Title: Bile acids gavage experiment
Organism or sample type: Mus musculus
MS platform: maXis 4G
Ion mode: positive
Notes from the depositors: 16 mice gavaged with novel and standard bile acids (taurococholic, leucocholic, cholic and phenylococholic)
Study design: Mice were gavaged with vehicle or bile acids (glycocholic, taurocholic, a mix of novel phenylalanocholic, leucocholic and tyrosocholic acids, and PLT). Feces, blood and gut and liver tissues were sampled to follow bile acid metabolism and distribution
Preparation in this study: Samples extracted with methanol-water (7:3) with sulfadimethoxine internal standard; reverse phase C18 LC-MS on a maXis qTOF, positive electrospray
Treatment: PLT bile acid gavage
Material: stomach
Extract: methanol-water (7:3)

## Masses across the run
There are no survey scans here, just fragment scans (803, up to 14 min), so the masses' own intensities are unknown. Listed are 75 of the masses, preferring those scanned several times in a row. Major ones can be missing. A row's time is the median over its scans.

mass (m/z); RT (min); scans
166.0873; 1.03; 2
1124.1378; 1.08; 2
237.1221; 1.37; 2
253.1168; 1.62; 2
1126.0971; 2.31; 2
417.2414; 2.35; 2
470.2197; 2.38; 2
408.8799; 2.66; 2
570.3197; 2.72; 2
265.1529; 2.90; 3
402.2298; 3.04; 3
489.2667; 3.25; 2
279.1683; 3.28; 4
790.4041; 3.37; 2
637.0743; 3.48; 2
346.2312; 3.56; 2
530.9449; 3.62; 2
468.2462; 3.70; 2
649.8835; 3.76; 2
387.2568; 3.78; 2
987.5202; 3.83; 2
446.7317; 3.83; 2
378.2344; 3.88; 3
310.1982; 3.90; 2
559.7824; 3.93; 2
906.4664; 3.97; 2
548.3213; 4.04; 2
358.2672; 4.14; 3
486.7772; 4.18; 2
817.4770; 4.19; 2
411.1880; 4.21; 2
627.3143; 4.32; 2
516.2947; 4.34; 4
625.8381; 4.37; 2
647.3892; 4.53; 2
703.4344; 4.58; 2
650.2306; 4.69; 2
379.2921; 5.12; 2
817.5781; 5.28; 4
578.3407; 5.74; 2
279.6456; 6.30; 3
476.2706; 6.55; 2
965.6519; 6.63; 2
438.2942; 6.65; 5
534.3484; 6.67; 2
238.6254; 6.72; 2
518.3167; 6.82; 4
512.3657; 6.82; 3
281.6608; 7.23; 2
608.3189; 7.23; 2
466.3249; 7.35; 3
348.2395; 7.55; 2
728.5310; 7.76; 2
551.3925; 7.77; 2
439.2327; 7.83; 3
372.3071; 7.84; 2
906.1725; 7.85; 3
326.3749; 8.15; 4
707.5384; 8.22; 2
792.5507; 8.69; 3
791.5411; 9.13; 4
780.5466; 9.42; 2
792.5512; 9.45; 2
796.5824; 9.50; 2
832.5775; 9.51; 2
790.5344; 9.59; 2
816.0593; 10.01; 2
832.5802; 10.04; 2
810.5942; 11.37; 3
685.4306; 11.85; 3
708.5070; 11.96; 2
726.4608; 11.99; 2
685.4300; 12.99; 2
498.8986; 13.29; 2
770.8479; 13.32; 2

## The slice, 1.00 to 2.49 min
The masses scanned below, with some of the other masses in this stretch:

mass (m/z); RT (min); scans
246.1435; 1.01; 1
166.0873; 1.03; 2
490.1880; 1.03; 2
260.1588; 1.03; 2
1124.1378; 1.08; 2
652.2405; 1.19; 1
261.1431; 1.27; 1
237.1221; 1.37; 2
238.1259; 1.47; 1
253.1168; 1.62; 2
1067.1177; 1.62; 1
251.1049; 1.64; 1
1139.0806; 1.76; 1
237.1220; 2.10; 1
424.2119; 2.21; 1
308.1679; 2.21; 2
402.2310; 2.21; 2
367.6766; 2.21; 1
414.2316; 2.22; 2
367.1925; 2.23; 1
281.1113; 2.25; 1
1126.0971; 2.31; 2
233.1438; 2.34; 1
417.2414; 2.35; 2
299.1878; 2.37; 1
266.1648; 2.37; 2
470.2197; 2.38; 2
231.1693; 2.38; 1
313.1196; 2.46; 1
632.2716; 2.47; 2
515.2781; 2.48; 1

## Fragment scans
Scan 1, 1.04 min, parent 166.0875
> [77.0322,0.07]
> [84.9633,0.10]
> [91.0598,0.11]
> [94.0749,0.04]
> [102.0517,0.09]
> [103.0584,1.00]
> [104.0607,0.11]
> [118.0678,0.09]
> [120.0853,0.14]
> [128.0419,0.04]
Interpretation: Best ion formula, uncertain: C9H12NO2+. Much of the strong signal is not assigned to this ion.

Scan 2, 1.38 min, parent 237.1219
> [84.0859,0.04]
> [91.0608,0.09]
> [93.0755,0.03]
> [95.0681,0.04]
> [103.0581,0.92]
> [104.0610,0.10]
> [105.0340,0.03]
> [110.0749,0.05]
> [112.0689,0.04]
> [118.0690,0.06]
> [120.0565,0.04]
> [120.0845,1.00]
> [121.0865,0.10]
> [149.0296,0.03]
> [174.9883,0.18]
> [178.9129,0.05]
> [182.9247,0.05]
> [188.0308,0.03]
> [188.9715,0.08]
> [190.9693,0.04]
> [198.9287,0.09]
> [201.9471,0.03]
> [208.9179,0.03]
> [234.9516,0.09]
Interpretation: Ion C12H17N2O3+, likely [M+H]+ of C12H16N2O3; structure open. Much of the strong signal is not assigned to this ion.

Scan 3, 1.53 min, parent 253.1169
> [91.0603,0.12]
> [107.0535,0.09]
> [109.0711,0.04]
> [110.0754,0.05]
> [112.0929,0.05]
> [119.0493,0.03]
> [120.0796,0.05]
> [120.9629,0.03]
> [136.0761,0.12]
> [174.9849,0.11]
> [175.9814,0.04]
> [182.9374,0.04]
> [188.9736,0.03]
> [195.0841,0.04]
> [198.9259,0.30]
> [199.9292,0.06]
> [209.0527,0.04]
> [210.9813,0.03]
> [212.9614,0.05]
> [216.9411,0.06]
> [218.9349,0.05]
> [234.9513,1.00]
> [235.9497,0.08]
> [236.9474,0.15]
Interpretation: Best ion formula, uncertain: C12H17N2O4+. Much of the strong signal is not assigned to this ion.

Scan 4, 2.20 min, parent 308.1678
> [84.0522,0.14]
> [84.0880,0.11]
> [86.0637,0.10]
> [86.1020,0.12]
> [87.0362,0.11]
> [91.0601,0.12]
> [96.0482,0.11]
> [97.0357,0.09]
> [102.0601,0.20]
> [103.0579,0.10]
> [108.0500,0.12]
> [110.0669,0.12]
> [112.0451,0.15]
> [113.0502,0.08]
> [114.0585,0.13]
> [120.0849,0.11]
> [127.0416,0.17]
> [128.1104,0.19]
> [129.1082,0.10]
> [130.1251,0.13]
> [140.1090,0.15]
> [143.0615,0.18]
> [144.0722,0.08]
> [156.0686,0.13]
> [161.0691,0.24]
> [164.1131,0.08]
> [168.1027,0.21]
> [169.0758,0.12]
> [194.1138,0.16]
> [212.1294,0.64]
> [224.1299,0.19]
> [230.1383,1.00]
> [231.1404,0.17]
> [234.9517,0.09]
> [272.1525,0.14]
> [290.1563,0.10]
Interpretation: Best ion formula, uncertain: C13H26NO7+. A better scan would help confirm this. Much of the strong signal is not assigned to this ion.

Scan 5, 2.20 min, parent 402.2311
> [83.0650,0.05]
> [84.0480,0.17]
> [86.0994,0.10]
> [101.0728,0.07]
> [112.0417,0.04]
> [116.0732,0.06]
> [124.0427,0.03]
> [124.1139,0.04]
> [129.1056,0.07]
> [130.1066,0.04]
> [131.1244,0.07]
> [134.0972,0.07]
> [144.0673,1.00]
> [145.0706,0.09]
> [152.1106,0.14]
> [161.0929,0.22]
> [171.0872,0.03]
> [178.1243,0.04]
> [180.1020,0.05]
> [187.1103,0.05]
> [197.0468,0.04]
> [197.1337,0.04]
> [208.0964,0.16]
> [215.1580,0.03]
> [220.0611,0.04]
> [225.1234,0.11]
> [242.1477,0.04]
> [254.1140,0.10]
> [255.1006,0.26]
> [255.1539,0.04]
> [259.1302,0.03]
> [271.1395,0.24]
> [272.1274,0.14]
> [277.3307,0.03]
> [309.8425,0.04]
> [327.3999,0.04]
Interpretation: Ion C17H32N5O6+, likely [M+H]+ of C17H31N5O6; structure open.
Peaks:
- 134.0972 C9H12N+
- 144.0673 C9H8N2+•
- 161.0929 C6H13N2O3+
- 180.1020 C10H14NO2+
- 208.0964 C11H14NO3+
- 225.1234 C11H17N2O3+
- 254.1140 C11H16N3O4+
- 255.1006 C14H13N3O2+•
- 271.1395 C11H19N4O4+
Structure candidates for C17H31N5O6 [M+H]+, most likely first:
- CCC(C)C(N)C(=O)NC(CCC(N)=O)C(=O)NC(CCC(N)=O)C(=O)OC (in silico): 8%
- COC(=O)C(CCC(N)=O)NC(=O)C(CCC(N)=O)NC(=O)C(N)CC(C)C (in silico): 7%
- something else: 85%

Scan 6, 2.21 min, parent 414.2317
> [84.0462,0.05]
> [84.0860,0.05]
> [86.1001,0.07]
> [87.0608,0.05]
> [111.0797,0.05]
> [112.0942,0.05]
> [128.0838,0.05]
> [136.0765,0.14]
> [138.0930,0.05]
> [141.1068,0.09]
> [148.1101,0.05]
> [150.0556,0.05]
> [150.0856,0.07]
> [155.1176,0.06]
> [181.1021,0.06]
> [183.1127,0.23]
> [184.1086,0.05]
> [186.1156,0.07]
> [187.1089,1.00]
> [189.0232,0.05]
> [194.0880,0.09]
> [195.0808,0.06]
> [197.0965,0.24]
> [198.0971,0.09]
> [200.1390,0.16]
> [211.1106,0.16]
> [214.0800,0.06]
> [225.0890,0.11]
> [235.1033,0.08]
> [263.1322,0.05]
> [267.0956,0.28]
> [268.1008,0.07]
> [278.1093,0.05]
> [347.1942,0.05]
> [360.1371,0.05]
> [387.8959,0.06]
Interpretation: Best ion formula, uncertain: C18H32N5O6+.
Peaks:
- 111.0797 C7H11O+
- 136.0765 C8H10NO+
- 150.0556 C8H8NO2+
- 155.1176 C8H15N2O+
- 181.1021 C14H13+
- 183.1127 C9H15N2O2+
- 184.1086 C8H14N3O2+
- 187.1089 C8H15N2O3+
- 195.0808 C14H11O+
- 197.0965 C14H13O+
- 200.1390 C9H18N3O2+
- 225.0890 C10H13N2O4+
- 235.1033 C7H15N4O5+
- 267.0956 C10H13N5O4+•
- 278.1093 C8H16N5O6+
- 347.1942 C14H27N4O6+ loss of C4H5N

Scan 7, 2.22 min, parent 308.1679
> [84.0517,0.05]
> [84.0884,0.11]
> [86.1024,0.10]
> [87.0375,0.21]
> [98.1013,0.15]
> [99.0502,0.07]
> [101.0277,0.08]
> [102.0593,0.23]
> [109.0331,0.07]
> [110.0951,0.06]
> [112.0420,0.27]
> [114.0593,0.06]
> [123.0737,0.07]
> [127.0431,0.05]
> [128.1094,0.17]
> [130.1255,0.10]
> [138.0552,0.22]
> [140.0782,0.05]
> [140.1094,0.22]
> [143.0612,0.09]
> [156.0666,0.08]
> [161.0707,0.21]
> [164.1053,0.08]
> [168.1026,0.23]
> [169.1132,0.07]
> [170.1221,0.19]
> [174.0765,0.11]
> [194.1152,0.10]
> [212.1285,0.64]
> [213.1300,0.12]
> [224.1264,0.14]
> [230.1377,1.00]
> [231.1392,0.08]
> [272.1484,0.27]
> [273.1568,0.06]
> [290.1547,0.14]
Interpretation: Ion formula C13H26NO7+; adduct and structure open. A better scan would help confirm this.
Peaks:
- 138.0552 C7H8NO2+
- 156.0666 C7H10NO3+
- 168.1026 C9H14NO2+
- 174.0765 C7H12NO4+
- 212.1285 C11H18NO3+
- 230.1377 C11H20NO4+ loss of C2H6O3
- 272.1484 C13H22NO5+ loss of 2 H2O

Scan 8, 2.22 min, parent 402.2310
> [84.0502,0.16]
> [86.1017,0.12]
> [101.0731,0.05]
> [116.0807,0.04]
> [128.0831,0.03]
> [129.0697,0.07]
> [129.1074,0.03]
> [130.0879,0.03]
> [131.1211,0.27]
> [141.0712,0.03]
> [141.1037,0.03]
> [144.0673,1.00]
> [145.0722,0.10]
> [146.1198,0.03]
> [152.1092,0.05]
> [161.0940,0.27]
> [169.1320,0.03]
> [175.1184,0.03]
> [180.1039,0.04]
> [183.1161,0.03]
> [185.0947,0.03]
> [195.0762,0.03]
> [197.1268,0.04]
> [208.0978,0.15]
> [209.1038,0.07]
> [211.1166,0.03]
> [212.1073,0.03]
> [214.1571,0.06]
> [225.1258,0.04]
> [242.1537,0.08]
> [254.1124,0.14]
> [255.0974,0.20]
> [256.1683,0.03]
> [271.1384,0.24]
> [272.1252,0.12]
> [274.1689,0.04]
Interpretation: Ion C17H32N5O6+, likely [M+H]+ of C17H31N5O6; structure open.
Peaks:
- 129.0697 C10H9+
- 144.0673 C9H8N2+•
- 161.0940 C9H11N3+•
- 208.0978 C11H14NO3+
- 254.1124 C11H16N3O4+
- 255.0974 C11H15N2O5+
- 271.1384 C11H19N4O4+
- 272.1252 C11H18N3O5+
Structure candidates for C17H31N5O6 [M+H]+, most likely first:
- CCC(C)C(N)C(=O)NC(CCC(N)=O)C(=O)NC(CCC(N)=O)C(=O)OC (in silico): 8%
- COC(=O)C(CCC(N)=O)NC(=O)C(CCC(N)=O)NC(=O)C(N)CC(C)C (in silico): 7%
- something else: 85%

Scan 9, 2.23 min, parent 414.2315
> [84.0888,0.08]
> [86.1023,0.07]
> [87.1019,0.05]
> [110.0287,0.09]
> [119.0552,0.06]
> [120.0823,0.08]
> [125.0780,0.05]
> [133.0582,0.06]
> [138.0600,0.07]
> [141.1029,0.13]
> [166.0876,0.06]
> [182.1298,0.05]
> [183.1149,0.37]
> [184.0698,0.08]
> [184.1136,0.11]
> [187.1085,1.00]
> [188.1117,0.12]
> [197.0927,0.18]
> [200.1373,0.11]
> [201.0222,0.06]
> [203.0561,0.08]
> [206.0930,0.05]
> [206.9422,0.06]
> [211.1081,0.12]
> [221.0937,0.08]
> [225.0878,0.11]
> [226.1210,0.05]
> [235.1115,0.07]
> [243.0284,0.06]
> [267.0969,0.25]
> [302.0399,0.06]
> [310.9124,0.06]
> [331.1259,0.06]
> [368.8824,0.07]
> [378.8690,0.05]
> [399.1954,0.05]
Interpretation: Best ion formula, uncertain: C18H32N5O6+.
Peaks:
- 141.1029 C7H13N2O+
- 166.0876 C9H12NO2+
- 182.1298 C9H16N3O+
- 184.1136 C13H14N+
- 187.1085 C8H15N2O3+
- 197.0927 C9H13N2O3+
- 206.0930 C10H12N3O2+
- 211.1081 C10H15N2O3+
- 221.0937 C11H13N2O3+
- 225.0878 C10H13N2O4+
- 267.0969 C12H15N2O5+

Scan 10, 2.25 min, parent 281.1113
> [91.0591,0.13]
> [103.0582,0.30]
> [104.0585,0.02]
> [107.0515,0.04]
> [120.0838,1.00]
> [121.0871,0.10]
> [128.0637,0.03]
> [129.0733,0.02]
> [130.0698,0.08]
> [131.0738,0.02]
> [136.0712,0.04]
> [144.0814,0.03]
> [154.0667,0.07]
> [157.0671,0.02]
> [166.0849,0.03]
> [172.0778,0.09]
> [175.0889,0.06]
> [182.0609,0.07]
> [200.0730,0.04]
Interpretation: Ion formula C13H17N2O5+; adduct and structure open. A better scan would help confirm this. Much of the strong signal is not assigned to this ion.

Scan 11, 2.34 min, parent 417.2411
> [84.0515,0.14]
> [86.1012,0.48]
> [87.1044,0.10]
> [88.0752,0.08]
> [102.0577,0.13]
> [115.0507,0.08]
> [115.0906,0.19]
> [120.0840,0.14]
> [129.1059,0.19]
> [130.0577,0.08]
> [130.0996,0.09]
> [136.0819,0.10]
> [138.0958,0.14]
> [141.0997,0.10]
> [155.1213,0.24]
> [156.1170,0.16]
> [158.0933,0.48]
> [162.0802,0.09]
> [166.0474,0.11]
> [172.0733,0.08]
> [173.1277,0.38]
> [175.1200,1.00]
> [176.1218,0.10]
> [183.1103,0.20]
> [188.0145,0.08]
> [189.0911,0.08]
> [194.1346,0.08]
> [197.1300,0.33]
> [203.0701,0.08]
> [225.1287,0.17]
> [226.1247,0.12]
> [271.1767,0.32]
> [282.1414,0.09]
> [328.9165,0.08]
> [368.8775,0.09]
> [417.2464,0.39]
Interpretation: Ion C17H33N6O6+, likely [M+H]+ of C17H32N6O6; structure open. A better scan would help confirm this.
Peaks:
- 88.0752 C4H10NO+
- 115.0507 C4H7N2O2+
- 158.0933 C6H12N3O2+
- 175.1200 C6H15N4O2+
- 183.1103 C4H15N4O4+
- 189.0911 C12H13O2+
- 197.1300 C10H17N2O2+
- 203.0701 C12H11O3+
- 271.1767 C12H23N4O3+
- 282.1414 C8H20N5O6+
- 417.2464 C17H33N6O6+ (precursor)
Structure candidates for C17H32N6O6 [M+H]+, most likely first:
- CC(C)CC(NC(=O)CCC(N)C(=O)O)C(=O)NC(CCCN=C(N)N)C(=O)O: 16%
- glutamylleucylarginine, CC(C)CC(NC(=O)C(N)CCC(=O)O)C(=O)NC(CCCN=C(N)N)C(=O)O: 4%
- something else: 80%

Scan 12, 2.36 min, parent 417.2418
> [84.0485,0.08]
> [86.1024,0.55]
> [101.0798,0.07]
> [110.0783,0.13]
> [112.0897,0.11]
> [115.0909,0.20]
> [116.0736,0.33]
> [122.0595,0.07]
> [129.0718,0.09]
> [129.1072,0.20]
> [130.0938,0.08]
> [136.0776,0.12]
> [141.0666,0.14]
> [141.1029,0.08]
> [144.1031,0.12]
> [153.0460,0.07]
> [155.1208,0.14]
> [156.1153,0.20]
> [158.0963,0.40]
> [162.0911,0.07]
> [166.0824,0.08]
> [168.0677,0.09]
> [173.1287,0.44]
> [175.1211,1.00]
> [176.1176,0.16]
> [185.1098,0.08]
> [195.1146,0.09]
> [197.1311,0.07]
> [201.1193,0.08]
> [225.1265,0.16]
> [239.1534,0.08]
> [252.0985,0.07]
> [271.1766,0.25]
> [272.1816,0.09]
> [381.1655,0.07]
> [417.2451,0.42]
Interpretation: Ion C17H33N6O6+, likely [M+H]+ of C17H32N6O6; structure open. A better scan would help confirm this.
Peaks:
- 122.0595 C7H8NO+
- 141.0666 C6H9N2O2+
- 141.1029 C7H13N2O+
- 144.1031 C7H14NO2+
- 158.0963 C11H12N+
- 162.0911 C10H12NO+
- 166.0824 C4H12N3O4+
- 173.1287 C8H17N2O2+
- 176.1176 C10H14N3+
- 195.1146 C10H15N2O2+
- 271.1766 C12H23N4O3+
- 417.2451 C17H33N6O6+ (precursor)
Structure candidates for C17H32N6O6 [M+H]+, most likely first:
- CC(C)CC(NC(=O)CCC(N)C(=O)O)C(=O)NC(CCCN=C(N)N)C(=O)O: 16%
- glutamylleucylarginine, CC(C)CC(NC(=O)C(N)CCC(=O)O)C(=O)NC(CCCN=C(N)N)C(=O)O: 4%
- something else: 80%

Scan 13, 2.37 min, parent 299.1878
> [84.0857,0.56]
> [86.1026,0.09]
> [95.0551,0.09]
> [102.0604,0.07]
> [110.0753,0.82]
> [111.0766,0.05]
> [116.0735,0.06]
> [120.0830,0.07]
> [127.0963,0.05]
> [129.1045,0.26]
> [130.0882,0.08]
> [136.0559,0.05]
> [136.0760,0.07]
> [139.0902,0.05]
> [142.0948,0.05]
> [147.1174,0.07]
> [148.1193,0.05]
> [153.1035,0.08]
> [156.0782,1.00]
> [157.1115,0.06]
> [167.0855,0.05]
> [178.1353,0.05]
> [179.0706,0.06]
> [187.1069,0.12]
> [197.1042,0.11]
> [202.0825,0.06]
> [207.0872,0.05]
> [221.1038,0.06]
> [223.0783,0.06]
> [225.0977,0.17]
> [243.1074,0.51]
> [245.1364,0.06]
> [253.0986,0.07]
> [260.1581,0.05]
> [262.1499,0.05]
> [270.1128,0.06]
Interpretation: Fragments with one fitting formula: 153.1035 C8H13N2O+, 147.1174 C11H15+.

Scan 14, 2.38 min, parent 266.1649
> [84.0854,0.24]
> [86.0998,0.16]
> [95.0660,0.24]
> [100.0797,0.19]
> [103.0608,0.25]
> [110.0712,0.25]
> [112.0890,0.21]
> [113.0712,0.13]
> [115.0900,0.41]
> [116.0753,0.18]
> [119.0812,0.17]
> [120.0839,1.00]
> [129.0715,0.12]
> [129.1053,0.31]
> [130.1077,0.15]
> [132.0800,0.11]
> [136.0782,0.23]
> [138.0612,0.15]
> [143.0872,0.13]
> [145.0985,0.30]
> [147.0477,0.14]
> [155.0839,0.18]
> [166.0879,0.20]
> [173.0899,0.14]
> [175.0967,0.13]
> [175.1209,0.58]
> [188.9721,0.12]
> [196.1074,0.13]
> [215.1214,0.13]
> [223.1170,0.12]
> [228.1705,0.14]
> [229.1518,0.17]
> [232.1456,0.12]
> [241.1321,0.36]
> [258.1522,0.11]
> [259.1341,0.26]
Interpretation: Fragments with one fitting formula: 119.0812 C4H11N2O2+.

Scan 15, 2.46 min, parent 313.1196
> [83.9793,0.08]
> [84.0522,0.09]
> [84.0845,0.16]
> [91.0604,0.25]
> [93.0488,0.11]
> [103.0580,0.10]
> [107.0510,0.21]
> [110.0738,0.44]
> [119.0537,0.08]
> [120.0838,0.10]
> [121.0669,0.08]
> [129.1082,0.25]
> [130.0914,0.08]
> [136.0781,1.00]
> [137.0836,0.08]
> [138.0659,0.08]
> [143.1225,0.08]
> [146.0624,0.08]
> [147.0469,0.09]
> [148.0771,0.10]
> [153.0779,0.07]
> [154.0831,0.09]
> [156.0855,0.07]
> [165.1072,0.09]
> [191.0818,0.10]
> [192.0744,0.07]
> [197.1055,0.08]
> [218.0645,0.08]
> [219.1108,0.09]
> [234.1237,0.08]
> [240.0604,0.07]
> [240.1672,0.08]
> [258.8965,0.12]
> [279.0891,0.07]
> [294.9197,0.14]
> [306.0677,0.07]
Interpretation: Best ion formula, uncertain: C14H21N2O4S+.
Peaks:
- 93.0488 C2H9N2S+
- 103.0580 C5H11S+
- 119.0537 C5H11OS+
- 120.0838 C5H14NS+
- 136.0781 C5H14NOS+
- 146.0624 C6H12NOS+
- 147.0469 C6H11O2S+
- 148.0771 C9H10NO+
- 156.0855 C8H14NS+
- 191.0818 C10H11N2O2+
- 218.0645 C12H12NOS+

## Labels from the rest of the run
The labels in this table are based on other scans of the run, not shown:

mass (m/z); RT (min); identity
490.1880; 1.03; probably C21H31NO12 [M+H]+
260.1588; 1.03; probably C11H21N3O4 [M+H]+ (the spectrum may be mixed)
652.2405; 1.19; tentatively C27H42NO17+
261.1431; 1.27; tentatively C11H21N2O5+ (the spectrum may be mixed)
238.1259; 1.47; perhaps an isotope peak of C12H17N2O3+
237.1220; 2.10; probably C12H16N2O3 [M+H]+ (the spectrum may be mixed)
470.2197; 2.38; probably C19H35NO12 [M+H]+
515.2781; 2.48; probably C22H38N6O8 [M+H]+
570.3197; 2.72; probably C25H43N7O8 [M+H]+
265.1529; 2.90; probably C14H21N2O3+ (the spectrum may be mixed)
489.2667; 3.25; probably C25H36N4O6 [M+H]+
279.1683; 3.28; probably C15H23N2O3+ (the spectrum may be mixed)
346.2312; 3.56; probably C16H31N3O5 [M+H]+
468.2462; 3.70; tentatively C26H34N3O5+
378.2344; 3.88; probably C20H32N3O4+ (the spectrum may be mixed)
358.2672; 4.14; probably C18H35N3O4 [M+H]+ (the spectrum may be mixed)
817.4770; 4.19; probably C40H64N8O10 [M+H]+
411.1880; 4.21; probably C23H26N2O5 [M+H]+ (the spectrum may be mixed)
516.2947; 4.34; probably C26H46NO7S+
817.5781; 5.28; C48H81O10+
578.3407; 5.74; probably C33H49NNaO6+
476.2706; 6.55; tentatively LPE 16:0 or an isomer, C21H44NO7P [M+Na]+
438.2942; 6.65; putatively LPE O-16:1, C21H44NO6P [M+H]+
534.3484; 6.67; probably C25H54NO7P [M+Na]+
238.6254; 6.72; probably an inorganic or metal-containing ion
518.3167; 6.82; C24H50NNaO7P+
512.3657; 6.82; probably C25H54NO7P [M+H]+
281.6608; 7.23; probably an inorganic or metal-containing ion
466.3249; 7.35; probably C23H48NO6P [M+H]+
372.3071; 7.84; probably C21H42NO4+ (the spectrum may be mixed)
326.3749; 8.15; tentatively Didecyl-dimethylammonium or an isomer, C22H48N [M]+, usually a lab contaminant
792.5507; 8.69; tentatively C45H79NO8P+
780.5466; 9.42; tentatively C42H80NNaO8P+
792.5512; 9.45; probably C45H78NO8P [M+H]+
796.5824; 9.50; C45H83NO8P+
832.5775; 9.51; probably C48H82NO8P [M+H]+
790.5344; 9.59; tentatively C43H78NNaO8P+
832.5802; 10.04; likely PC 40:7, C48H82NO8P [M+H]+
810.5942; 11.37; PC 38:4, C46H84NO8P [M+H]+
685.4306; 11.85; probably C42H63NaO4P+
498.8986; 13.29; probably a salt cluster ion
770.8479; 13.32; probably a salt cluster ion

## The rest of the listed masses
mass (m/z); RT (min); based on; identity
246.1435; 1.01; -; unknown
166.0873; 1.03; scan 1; tentatively C9H12NO2+ (the spectrum may be mixed)
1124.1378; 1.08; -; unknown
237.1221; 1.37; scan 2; probably C12H16N2O3 [M+H]+ (the spectrum may be mixed)
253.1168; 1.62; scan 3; tentatively C12H17N2O4+ (the spectrum may be mixed)
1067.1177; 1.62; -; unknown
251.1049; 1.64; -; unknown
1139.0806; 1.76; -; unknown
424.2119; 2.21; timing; probably [M+Na]+ of the molecule that gives 402.2310 (C17H31N5O6)
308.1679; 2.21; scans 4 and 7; tentatively C13H26NO7+ (the spectrum may be mixed)
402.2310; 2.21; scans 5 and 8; probably C17H31N5O6 [M+H]+
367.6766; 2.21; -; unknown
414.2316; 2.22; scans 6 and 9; tentatively C18H32N5O6+
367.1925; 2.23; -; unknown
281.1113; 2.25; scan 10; probably C13H17N2O5+ (the spectrum may be mixed)
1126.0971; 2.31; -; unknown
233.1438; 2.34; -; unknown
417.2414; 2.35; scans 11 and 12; probably C17H32N6O6 [M+H]+
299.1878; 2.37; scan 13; unknown
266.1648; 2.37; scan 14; unknown
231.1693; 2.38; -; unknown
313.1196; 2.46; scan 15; tentatively C14H21N2O4S+
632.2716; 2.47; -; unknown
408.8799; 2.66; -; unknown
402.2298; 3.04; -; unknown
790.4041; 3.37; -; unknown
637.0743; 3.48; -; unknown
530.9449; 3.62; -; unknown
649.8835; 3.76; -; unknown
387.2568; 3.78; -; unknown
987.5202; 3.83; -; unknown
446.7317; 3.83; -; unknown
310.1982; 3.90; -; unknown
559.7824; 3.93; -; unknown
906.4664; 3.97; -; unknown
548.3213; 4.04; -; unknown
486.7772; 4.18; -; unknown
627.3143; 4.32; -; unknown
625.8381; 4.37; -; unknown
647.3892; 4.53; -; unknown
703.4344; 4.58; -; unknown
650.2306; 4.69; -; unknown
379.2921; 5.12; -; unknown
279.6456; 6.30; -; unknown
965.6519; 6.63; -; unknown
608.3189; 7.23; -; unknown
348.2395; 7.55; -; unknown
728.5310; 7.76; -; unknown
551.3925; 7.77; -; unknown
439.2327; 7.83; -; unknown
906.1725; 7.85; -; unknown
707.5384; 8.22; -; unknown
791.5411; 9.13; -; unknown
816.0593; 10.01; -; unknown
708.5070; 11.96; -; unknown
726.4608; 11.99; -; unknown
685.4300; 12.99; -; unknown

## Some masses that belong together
- At 2.21 min, 2 masses probably come from one molecule, C17H31N5O6: 402.2310 [M+H]+ and 424.2119 [M+Na]+.